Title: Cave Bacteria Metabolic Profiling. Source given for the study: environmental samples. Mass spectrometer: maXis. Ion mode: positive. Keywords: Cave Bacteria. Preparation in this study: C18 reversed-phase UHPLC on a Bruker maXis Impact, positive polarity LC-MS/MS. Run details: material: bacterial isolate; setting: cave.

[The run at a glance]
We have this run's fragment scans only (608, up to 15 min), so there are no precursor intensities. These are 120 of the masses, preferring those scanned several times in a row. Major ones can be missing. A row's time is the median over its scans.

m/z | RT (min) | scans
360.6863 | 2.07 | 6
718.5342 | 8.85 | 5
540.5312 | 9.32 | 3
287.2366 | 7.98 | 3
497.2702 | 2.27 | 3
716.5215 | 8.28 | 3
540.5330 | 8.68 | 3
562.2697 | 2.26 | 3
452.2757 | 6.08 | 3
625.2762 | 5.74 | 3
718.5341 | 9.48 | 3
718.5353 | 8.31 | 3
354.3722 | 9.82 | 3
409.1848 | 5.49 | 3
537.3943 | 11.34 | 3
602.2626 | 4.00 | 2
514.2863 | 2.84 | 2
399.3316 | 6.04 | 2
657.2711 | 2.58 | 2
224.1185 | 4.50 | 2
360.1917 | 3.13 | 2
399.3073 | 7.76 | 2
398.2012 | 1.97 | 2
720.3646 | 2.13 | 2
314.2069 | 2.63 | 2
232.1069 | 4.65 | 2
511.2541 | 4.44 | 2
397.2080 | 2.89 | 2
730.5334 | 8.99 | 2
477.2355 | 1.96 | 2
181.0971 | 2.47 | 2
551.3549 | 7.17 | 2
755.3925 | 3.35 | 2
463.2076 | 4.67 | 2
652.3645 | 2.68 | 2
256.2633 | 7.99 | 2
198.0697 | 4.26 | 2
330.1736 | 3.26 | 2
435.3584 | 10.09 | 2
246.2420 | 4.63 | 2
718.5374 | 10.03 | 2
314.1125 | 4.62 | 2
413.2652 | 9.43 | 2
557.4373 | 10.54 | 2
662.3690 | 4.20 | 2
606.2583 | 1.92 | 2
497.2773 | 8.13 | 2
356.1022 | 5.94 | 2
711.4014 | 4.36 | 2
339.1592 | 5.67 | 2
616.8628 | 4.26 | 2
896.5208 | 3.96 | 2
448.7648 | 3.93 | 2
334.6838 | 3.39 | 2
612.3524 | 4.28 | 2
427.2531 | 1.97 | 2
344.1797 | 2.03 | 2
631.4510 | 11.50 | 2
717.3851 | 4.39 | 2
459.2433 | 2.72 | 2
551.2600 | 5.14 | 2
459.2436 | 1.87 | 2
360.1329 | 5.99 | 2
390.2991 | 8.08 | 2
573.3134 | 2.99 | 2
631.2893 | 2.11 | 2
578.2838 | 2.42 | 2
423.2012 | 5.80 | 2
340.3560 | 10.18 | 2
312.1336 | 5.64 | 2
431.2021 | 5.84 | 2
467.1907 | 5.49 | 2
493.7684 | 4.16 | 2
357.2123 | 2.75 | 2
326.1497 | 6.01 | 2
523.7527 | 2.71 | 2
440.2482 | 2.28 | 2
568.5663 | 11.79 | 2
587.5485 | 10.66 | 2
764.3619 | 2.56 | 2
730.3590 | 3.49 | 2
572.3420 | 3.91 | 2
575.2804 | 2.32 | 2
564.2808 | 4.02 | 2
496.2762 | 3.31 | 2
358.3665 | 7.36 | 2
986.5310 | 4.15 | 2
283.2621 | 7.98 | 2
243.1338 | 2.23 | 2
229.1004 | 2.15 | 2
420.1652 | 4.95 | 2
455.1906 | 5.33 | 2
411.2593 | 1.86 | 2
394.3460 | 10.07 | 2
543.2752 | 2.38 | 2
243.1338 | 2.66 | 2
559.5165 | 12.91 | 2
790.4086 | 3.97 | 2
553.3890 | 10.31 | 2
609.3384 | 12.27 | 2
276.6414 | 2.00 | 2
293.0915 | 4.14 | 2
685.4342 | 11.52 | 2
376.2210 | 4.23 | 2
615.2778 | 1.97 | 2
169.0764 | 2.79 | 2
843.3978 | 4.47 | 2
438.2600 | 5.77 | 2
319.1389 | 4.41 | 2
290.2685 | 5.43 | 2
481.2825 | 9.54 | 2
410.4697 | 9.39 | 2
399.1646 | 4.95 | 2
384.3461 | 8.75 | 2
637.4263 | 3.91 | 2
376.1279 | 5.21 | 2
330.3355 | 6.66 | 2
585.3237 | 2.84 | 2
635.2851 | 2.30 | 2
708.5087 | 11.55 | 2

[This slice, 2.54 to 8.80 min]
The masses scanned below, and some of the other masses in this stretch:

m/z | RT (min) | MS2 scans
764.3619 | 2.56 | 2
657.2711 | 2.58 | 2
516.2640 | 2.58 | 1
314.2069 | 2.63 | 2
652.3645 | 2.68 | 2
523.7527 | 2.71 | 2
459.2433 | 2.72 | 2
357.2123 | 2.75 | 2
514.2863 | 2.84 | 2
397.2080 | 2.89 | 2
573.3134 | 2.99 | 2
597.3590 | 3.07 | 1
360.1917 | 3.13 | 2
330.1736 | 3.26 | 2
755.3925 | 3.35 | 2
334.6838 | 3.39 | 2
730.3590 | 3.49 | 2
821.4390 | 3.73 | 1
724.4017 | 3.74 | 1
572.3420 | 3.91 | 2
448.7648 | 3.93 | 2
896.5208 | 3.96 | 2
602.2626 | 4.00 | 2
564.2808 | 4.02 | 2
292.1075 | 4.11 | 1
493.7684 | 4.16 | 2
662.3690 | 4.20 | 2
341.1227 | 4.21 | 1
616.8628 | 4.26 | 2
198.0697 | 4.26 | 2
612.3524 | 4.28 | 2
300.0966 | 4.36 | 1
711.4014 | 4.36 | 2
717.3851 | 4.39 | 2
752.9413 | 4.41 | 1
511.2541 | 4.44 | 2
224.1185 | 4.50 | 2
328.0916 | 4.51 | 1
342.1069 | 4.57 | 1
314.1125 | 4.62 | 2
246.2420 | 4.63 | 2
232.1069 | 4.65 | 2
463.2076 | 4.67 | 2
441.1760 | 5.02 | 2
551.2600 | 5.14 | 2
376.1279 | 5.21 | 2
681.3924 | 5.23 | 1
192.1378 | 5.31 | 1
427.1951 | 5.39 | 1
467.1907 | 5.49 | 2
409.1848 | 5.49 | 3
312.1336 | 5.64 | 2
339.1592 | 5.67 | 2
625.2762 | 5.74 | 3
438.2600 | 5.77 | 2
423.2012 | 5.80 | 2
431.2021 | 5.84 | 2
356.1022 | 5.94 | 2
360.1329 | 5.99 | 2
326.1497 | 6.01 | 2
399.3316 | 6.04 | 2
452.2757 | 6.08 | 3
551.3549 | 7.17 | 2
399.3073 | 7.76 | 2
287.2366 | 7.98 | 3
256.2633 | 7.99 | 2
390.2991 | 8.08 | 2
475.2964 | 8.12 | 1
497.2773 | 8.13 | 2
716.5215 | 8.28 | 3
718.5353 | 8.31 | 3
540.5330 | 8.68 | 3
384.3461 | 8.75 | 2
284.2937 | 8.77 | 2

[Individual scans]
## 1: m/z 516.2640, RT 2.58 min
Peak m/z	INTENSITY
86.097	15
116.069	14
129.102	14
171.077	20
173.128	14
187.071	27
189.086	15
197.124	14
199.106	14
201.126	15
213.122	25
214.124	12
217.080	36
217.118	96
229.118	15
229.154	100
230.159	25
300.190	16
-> Tentative composition C22H38N5O9+. This ion alone may not settle the call. (p = 0.68).
Peak assignments:
  229.154 C11H21N2O3+
  229.118 C10H17N2O4+
  217.118 C9H17N2O4+
  214.124 C14H16NO+
  213.122 C10H17N2O3+
  197.124 C5H17N4O4+
  189.086 C7H13N2O4+
  187.071 C7H11N2O4+
  173.128 C8H17N2O2+
  171.077 C7H11N2O3+
  129.102 C6H13N2O+
  86.097 C5H12N+

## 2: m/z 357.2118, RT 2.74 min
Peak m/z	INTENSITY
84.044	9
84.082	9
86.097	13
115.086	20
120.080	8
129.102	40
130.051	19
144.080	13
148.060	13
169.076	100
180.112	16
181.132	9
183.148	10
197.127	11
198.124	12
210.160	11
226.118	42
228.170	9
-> Tentative composition C16H29N4O5+. (p = 0.61).
Peak assignments:
  228.170 C11H22N3O2+
  226.118 C10H16N3O3+
  210.160 C11H20N3O+
  198.124 C9H16N3O2+
  197.127 C10H17N2O2+
  183.148 C10H19N2O+
  180.112 C9H14N3O+
  169.076 C11H9N2+
  148.060 C5H10NO4+
  144.080 C10H10N+
  130.051 C5H8NO3+
  129.102 C6H13N2O+
  120.080 C8H10N+
  115.086 C5H11N2O+
  86.097 C5H12N+
  84.082 C5H10N+
  84.044 C4H6NO+

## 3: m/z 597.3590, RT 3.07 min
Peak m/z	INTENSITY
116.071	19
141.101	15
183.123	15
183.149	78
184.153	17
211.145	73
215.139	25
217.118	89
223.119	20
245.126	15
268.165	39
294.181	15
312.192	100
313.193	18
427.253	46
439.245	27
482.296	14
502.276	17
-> C28H49N6O8+; most likely C28H48N6O8 as [M+H]+. No structure assigned. (p = 0.95). Likely class: Polypeptides.
Peak assignments:
  482.296 C23H40N5O6+
  268.165 C13H22N3O3+
  215.139 C10H19N2O3+
  211.145 C11H19N2O2+
  183.149 C10H19N2O+
  183.123 C8H15N4O+
  141.101 C7H13N2O+
  116.071 C5H10NO2+

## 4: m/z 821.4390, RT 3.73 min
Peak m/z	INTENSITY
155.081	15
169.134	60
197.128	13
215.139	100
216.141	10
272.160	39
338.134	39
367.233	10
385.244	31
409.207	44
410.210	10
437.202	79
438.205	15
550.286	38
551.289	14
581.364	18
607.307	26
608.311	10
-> C38H61N8O12+; most likely C38H60N8O12 as [M+H]+. No structure assigned. (p = 0.93). Likely class: Polypeptides.
Ranked candidates for C38H60N8O12 [M+H]+:
  CC(C)CC(NC(=O)C(NC(=O)C1CCCN1C(=O)C(CCC(=O)O)NC(=O)C1CCC(=O)N1)C(C)C)C(=O)NCC(=O)N1CCCC1C(=O)NC(C(=O)O)C(C)C (in silico), p=0.20
  none of these, p=0.80
Peak assignments:
  215.139 C10H19N2O3+
  169.134 C9H17N2O+
  155.081 C7H11N2O2+

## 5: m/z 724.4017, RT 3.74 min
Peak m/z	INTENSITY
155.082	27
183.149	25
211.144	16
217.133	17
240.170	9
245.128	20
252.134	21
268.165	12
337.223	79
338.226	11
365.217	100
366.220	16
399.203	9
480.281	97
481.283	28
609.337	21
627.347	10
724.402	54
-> C37H54N7O8+; most likely C37H53N7O8 as [M+H]+. No structure assigned. (p = 0.99). Likely class: Polypeptides.
Ranked candidates for C37H53N7O8 [M+H]+:
  CCC(C)C(NC(=O)C1CCCN1C(=O)CNC(=O)C1CCCN1C(=O)C(Cc1ccccc1)NC(=O)C1CCCN1)C(=O)N1CCCC1C(=O)O (in silico), p=0.15
  CC(C)CC(NC(=O)C1CCCN1C(=O)CNC(=O)C1CCCN1C(=O)C(Cc1ccccc1)NC(=O)C1CCCN1)C(=O)N1CCCC1C(=O)O (in silico), p=0.03
  none of these, p=0.82
Peak assignments:
  724.402 C37H54N7O8+ precursor
  268.165 C13H22N3O3+
  252.134 C12H18N3O3+
  245.128 C14H17N2O2+
  240.170 C12H22N3O2+
  217.133 C13H17N2O+
  211.144 C11H19N2O2+
  183.149 C10H19N2O+
  155.082 C7H11N2O2+

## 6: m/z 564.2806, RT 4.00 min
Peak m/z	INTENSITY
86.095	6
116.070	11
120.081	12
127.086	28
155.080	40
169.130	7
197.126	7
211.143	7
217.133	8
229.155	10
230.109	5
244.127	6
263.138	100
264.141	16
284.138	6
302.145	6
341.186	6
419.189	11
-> C30H38N5O6+; most likely C30H37N5O6 as [M+H]+. No structure assigned. (p = 0.96). Likely class: Polypeptides.
Ranked candidates for C30H37N5O6 [M+H]+:
  NCC(=O)N1CCCC1C(=O)NC(Cc1ccccc1)C(=O)N1CCCC1C(=O)NC(Cc1ccccc1)C(=O)O (in silico), p=0.22
  none of these, p=0.78
Peak assignments:
  302.145 C11H20N5O5+
  263.138 C14H19N2O3+
  229.155 C11H21N2O3+
  217.133 C13H17N2O+
  127.086 C6H11N2O+
  120.081 C8H10N+
  116.070 C5H10NO2+
  86.095 C5H12N+

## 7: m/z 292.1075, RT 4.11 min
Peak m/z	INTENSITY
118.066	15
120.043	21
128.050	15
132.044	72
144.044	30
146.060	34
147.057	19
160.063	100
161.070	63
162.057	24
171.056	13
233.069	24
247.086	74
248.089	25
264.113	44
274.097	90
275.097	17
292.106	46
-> C17H14N3O2+; most likely C17H13N3O2 as [M+H]+. No structure assigned. (p = 0.98).
Peak assignments:
  292.106 C17H14N3O2+ precursor
  274.097 C17H12N3O+ (H2O lost)
  264.113 C16H14N3O+ (CO lost)
  247.086 C16H11N2O+ (CH3NO lost)
  233.069 C15H9N2O+ (C2H5NO lost)
  171.056 C10H7N2O+
  162.057 C9H8NO2+
  161.070 C9H9N2O+
  147.057 C8H7N2O+
  146.060 C9H8NO+
  144.044 C9H6NO+
  132.044 C8H6NO+
  128.050 C9H6N+
  120.043 C7H6NO+
  118.066 C8H8N+

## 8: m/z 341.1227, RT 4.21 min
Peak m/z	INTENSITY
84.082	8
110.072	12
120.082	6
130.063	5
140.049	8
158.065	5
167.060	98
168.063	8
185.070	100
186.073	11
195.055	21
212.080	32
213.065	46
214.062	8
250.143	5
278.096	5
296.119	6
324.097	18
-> C17H17N4O4+; most likely C17H16N4O4 as [M+H]+. No structure assigned. (p = 0.96).
Ranked candidates for C17H16N4O4 [M+H]+:
  NC(=O)CCC(NC(=O)c1cc2c(cn1)[nH]c1ccccc12)C(=O)O, p=0.19
  NC(=O)CCC(NC(=O)c1nccc2c1[nH]c1ccccc12)C(=O)O (in silico), p=0.06
  none of these, p=0.75
Peak assignments:
  324.097 C17H14N3O4+ (NH3 lost)
  278.096 C16H12N3O2+ (CH5NO2 lost)
  214.062 C11H8N3O2+
  213.065 C12H9N2O2+
  195.055 C12H7N2O+
  185.070 C11H9N2O+
  167.060 C11H7N2+
  140.049 C10H6N+
  120.082 C8H10N+
  110.072 C5H8N3+
  84.082 C5H10N+

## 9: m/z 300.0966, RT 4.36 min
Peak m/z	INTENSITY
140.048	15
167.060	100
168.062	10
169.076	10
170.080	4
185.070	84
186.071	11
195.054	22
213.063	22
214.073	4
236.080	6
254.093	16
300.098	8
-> C15H14N3O4+; most likely C15H13N3O4 as [M+H]+. No structure assigned. (p = 0.96).
Ranked candidates for C15H13N3O4 [M+H]+:
  O=C(NC(CO)C(=O)O)c1cc2c(cn1)[nH]c1ccccc12 (in silico), p=0.16
  O=C(NC(CO)C(=O)O)c1nccc2c1[nH]c1ccccc12 (in silico), p=0.04
  none of these, p=0.80
Peak assignments:
  300.098 C15H14N3O4+ precursor
  254.093 C14H12N3O2+ (CH2O2 lost)
  195.054 C12H7N2O+
  185.070 C11H9N2O+
  169.076 C11H9N2+
  167.060 C11H7N2+
  140.048 C10H6N+

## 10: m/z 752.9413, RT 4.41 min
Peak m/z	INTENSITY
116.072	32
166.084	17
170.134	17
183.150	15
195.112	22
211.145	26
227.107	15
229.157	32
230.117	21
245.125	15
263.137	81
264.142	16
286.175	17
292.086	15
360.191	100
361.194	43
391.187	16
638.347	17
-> Small ions: 116.072 C5H10NO2+. No confident formula. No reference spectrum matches.

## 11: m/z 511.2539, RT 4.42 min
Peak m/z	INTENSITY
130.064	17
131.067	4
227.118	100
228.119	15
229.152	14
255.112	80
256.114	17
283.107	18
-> C27H35N4O6+; most likely C27H34N4O6 as [M+H]+. No structure assigned. (p = 0.90).
Peak assignments:
  255.112 C15H15N2O2+
  227.118 C14H15N2O+
  130.064 C9H8N+

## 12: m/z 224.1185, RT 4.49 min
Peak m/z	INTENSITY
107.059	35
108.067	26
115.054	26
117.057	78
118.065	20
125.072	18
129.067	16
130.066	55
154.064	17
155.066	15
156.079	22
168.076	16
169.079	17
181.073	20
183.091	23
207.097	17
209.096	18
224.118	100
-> Ion formula C14H14N3+; adduct and structure open. (p = 1.00). Likely class: Indoles and derivatives.
Peak assignments:
  224.118 C14H14N3+ precursor
  183.091 C12H11N2+ (C2H3N lost)
  154.064 C11H8N+ (C3H6N2 lost)
  130.066 C9H8N+ (C5H6N2 lost)
  118.065 C8H8N+
  115.054 C9H7+
  107.059 C6H7N2+

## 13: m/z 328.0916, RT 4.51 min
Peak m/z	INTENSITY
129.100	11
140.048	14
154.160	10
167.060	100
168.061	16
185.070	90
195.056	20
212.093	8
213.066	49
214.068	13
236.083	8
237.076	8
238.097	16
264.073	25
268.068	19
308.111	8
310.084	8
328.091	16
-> C16H14N3O5+; most likely C16H13N3O5 as [M+H]+. No structure assigned. (p = 0.94). Likely class: Carboxylic acids and derivatives.
Ranked candidates for C16H13N3O5 [M+H]+:
  O=C(O)CC(NC(=O)c1nccc2c1[nH]c1ccccc12)C(=O)O (in silico), p=0.14
  O=C(O)CC(NC(=O)c1cc2c(cn1)[nH]c1ccccc12)C(=O)O (in silico), p=0.07
  none of these, p=0.79
Peak assignments:
  328.091 C16H14N3O5+ precursor
  310.084 C16H12N3O4+ (H2O lost)
  238.097 C14H12N3O+ (C2H2O4 lost)
  236.083 C14H10N3O+ (C2H4O4 lost)
  213.066 C12H9N2O2+
  195.056 C12H7N2O+
  185.070 C11H9N2O+
  167.060 C11H7N2+

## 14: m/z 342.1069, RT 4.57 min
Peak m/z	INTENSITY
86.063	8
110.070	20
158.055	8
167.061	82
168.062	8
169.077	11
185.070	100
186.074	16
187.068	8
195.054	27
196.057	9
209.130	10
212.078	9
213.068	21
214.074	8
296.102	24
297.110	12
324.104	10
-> C17H16N3O5+; most likely C17H15N3O5 as [M+H]+. No structure assigned. (p = 0.93). Likely class: Carboxylic acids and derivatives.
Ranked candidates for C17H15N3O5 [M+H]+:
  O=C(O)CCC(NC(=O)c1cc2c(cn1)[nH]c1ccccc12)C(=O)O (in silico), p=0.12
  O=C(O)CCC(NC(=O)c1nccc2c1[nH]c1ccccc12)C(=O)O (in silico), p=0.08
  none of these, p=0.80
Peak assignments:
  296.102 C16H14N3O3+ (CH2O2 lost)
  213.068 C12H9N2O2+
  195.054 C12H7N2O+
  185.070 C11H9N2O+
  169.077 C11H9N2+
  167.061 C11H7N2+
  158.055 C5H8N3O3+
  110.070 C5H8N3+

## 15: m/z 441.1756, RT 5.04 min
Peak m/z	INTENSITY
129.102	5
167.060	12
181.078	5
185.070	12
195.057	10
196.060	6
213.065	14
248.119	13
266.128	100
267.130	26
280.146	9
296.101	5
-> C22H25N4O6+; most likely C22H24N4O6 as [M+H]+. No structure assigned. (p = 0.96). Likely class: Carboxylic acids and derivatives.
Ranked candidates for C22H24N4O6 [M+H]+:
  CC(C)C(NC(=O)c1cc2c(cn1)[nH]c1ccccc12)C(=O)NC(CCC(=O)O)C(=O)O (in silico), p=0.22
  none of these, p=0.78
Peak assignments:
  296.101 C16H14N3O3+
  280.146 C17H18N3O+
  266.128 C16H16N3O+
  248.119 C16H14N3+
  213.065 C12H9N2O2+
  196.060 C9H10NO4+
  195.057 C12H7N2O+
  185.070 C11H9N2O+
  181.078 C12H9N2+
  167.060 C11H7N2+
  129.102 C6H13N2O+

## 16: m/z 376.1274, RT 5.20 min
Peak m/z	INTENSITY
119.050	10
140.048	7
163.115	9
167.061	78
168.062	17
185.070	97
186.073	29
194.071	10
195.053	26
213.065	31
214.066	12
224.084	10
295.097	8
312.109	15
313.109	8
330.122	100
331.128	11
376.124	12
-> C21H18N3O4+; most likely C21H17N3O4 as [M+H]+. No structure assigned. (p = 0.95).
Ranked candidates for C21H17N3O4 [M+H]+:
  O=C(NC(Cc1ccc(O)cc1)C(=O)O)c1cc2c(cn1)[nH]c1ccccc12, p=0.17
  O=C(NC(Cc1ccc(O)cc1)C(=O)O)c1nccc2c1[nH]c1ccccc12 (in silico), p=0.16
  none of these, p=0.67
Peak assignments:
  330.122 C20H16N3O2+ (CH2O2 lost)
  295.097 C18H15O4+ (C3H3N3 lost)
  224.084 C13H10N3O+
  213.065 C12H9N2O2+
  194.071 C12H8N3+
  185.070 C11H9N2O+
  167.061 C11H7N2+
  140.048 C10H6N+
  119.050 C8H7O+

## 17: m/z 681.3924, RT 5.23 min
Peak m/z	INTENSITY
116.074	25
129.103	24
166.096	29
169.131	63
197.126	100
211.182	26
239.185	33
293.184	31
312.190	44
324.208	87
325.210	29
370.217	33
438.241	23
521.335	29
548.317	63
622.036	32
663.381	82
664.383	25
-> Level 4: C40H49FN6O3 | [M+H]+.
Peak assignments:
  663.381 C40H48FN6O2+ (H2O lost)
  312.190 C19H23FN3+
  293.184 C16H25N2O3+
  211.182 C12H23N2O+
  129.103 C6H13N2O+

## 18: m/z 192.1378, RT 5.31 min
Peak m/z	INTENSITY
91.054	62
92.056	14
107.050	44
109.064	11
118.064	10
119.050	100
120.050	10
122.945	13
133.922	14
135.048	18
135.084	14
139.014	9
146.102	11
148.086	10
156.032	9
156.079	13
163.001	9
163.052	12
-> Ion formula C12H18NO+; adduct and structure open. (p = 0.98).
Peak assignments:
  119.050 C8H7O+ (C4H11N lost)
  118.064 C8H8N+ (C4H10O lost)
  109.064 C7H9O+ (C5H9N lost)
  107.050 C7H7O+ (C5H11N lost)
  91.054 C7H7+

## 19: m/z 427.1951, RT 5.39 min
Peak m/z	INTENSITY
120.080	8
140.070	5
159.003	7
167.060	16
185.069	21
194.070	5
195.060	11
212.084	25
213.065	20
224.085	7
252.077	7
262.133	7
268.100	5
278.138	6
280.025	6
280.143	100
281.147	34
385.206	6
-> C22H27N4O5+; most likely C22H26N4O5 as [M+H]+. No structure assigned. (p = 0.90). Likely class: Carboxylic acids and derivatives.
Peak assignments:
  280.143 C17H18N3O+
  278.138 C15H20NO4+
  262.133 C17H16N3+
  252.077 C14H10N3O2+
  213.065 C12H9N2O2+
  194.070 C12H8N3+
  185.069 C11H9N2O+
  167.060 C11H7N2+
  159.003 C4H3N2O5+
  140.070 C7H10NO2+
  120.080 C8H10N+

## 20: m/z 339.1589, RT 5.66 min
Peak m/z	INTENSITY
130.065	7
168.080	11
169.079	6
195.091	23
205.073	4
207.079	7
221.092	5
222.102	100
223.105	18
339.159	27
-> C22H19N4+; most likely C22H18N4 as [M+H]+. No structure assigned. (p = 0.96). Likely class: Indoles and derivatives.
Ranked candidates for C22H18N4 [M+H]+:
  2,5-bis(3-indolylmethyl)pyrazine, c1ccc2c(Cc3cnc(Cc4c[nH]c5ccccc45)cn3)c[nH]c2c1, p=0.45
  none of these, p=0.55
Peak assignments:
  339.159 C22H19N4+ precursor
  222.102 C14H12N3+
  195.091 C13H11N2+
  168.080 C12H10N+
  130.065 C9H8N+

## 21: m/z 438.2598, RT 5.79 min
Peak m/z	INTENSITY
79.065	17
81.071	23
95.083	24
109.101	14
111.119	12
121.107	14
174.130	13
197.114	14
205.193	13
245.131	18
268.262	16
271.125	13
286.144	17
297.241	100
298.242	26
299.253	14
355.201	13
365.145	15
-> LPE 15:1, C20H40NO7P, [M+H]+; lysophosphatidylethanolamine by its class-specific fragments.
Peak assignments:
  355.201 C19H32O4P+
  297.241 C18H33O3+
  286.144 C10H25NO6P+
  268.262 C17H34NO+
  245.131 C12H22O3P+
  205.193 C15H25+
  109.101 C8H13+
  81.071 C6H9+

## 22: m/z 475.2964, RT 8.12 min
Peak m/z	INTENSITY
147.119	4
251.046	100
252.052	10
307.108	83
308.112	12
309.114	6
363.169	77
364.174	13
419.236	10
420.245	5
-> Tentatively bis(2,4-ditert-butylphenyl) hydrogen phosphate, CC(C)(C)c1ccc(OP(=O)(O)Oc2ccc(C(C)(C)C)cc2C(C)(C)C)c(C(C)(C)C)c1 (C28H43O4P, [M+H]+). (p = 0.56). Likely class: Organic phosphoric acids and derivatives.
Ranked candidates for C28H43O4P [M+H]+:
  bis(2,4-ditert-butylphenyl) hydrogen phosphate, CC(C)(C)c1ccc(OP(=O)(O)Oc2ccc(C(C)(C)C)cc2C(C)(C)C)c(C(C)(C)C)c1, p=0.56
  none of these, p=0.44
Peak assignments:
  419.236 C24H36O4P+ (C4H8 lost)
  363.169 C20H28O4P+
  307.108 C16H20O4P+
  251.046 C12H12O4P+
  147.119 C11H15+

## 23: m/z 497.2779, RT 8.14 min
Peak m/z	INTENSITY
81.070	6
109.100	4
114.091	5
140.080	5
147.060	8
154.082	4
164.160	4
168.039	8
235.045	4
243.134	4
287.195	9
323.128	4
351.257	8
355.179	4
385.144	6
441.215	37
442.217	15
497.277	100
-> Appears at about the same time as scan 22, and together they fit one molecule, C28H43O4P, as [M+H]+ there and [M+Na]+ here. So this ion is probably C28H43NaO4P+.

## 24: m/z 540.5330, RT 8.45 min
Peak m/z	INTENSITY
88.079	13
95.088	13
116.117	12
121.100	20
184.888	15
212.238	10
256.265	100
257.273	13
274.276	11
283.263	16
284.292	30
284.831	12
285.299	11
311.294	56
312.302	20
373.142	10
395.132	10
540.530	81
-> Small ions: 116.117 C5H14N3+. Tentative formulas, best first: C34H70NO3+ 0.49. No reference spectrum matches.

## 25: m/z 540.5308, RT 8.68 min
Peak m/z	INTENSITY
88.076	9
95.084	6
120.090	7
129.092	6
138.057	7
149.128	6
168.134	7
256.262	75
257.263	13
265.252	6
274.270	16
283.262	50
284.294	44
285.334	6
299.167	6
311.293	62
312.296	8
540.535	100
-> Ion formula C34H70NO3+; adduct and structure open. (p = 0.99).
Peak assignments:
  540.535 C34H70NO3+ precursor
  311.293 C20H39O2+
  284.294 C18H38NO+
  283.262 C18H35O2+
  265.252 C18H33O+
  256.262 C16H34NO+
  129.092 C7H13O2+
  88.076 C4H10NO+

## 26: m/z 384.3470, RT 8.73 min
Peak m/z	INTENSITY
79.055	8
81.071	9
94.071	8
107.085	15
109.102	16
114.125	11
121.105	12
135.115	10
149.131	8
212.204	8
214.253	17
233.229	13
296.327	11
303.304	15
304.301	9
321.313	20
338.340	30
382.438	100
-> Tentative composition C23H46NO3+.

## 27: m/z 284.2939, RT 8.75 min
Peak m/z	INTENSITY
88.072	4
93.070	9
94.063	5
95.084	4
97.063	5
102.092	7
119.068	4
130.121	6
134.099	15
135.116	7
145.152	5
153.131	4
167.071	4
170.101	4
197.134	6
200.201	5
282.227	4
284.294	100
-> Tentative composition C18H38NO+. A better scan would help confirm this.

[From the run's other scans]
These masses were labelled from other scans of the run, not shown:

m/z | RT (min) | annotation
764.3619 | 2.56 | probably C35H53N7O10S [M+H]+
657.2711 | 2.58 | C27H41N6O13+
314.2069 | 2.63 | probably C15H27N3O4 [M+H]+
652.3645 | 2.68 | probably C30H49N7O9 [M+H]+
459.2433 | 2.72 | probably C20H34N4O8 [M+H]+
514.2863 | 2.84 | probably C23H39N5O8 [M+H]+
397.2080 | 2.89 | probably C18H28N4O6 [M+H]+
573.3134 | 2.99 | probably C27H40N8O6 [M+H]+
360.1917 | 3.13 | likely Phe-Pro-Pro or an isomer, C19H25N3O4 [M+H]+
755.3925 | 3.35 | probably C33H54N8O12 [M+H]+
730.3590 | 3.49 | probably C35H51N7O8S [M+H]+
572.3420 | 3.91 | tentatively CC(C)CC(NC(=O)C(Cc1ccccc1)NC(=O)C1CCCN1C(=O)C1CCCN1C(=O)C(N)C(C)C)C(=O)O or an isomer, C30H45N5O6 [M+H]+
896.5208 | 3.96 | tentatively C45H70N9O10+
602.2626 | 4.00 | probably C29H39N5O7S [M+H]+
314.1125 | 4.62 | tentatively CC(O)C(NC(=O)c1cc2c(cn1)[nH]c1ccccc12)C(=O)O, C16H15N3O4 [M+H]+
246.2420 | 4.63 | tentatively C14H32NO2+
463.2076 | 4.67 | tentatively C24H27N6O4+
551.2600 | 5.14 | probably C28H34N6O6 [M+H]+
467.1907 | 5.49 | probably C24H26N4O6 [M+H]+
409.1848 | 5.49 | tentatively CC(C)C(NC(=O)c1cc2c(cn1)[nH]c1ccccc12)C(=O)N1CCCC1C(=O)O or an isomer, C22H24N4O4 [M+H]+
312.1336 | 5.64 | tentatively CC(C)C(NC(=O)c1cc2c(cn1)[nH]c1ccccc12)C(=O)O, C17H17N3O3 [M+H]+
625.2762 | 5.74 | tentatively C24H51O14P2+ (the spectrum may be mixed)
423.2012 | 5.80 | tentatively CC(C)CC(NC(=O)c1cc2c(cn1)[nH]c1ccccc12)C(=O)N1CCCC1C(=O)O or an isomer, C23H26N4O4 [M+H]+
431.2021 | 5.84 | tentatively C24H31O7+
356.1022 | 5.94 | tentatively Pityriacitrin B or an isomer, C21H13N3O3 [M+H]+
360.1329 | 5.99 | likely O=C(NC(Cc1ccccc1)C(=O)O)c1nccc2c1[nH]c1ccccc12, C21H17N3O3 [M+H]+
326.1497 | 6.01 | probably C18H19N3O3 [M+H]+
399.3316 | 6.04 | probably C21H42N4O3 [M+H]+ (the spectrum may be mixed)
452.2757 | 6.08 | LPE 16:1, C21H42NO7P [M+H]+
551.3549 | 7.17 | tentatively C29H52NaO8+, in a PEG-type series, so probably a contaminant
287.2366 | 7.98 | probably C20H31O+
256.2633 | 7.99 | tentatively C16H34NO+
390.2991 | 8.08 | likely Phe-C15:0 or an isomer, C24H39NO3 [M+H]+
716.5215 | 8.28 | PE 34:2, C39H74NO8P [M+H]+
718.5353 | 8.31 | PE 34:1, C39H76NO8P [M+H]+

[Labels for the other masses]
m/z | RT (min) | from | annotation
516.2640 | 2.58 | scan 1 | tentatively C22H38N5O9+
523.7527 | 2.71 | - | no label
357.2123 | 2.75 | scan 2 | tentatively C16H29N4O5+
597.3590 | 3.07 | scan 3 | probably C28H48N6O8 [M+H]+
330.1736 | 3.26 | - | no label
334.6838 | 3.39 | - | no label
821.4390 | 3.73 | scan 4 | probably C38H60N8O12 [M+H]+
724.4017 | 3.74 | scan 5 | probably C37H53N7O8 [M+H]+
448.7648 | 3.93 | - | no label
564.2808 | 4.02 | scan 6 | probably C30H37N5O6 [M+H]+
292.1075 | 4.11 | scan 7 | probably C17H13N3O2 [M+H]+
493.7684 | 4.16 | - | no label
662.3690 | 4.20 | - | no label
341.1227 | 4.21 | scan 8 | probably C17H16N4O4 [M+H]+
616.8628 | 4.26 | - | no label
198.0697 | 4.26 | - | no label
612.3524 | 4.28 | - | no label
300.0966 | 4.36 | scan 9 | probably C15H13N3O4 [M+H]+
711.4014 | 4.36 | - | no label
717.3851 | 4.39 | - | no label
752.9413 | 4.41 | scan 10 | no label
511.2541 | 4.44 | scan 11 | probably C27H34N4O6 [M+H]+
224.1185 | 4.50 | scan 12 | C14H14N3+
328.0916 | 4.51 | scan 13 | probably C16H13N3O5 [M+H]+
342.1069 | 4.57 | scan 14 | probably C17H15N3O5 [M+H]+
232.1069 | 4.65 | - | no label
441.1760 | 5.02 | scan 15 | probably C22H24N4O6 [M+H]+
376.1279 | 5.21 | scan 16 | probably C21H17N3O4 [M+H]+
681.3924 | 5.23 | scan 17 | probably C40H49FN6O3 [M+H]+
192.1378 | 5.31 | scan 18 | C12H18NO+
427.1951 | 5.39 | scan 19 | probably C22H26N4O5 [M+H]+
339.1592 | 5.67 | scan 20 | probably C22H18N4 [M+H]+
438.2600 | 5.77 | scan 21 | LPE 15:1, C20H40NO7P [M+H]+
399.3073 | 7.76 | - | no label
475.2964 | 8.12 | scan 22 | tentatively bis(2,4-ditert-butylphenyl) hydrogen phosphate, C28H43O4P [M+H]+, usually a lab contaminant
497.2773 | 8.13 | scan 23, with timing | probably [M+Na]+ of the molecule that gives 475.2964 (C28H43O4P), usually a lab contaminant
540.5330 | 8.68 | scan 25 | C34H70NO3+
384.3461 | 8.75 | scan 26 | tentatively C23H46NO3+
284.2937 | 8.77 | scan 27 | tentatively C18H38NO+

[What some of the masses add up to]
- At 8.12 min, 2 masses probably come from one molecule, tentatively bis(2,4-ditert-butylphenyl) hydrogen phosphate (C28H43O4P), usually a lab contaminant: 475.2964 [M+H]+ and 497.2773 [M+Na]+.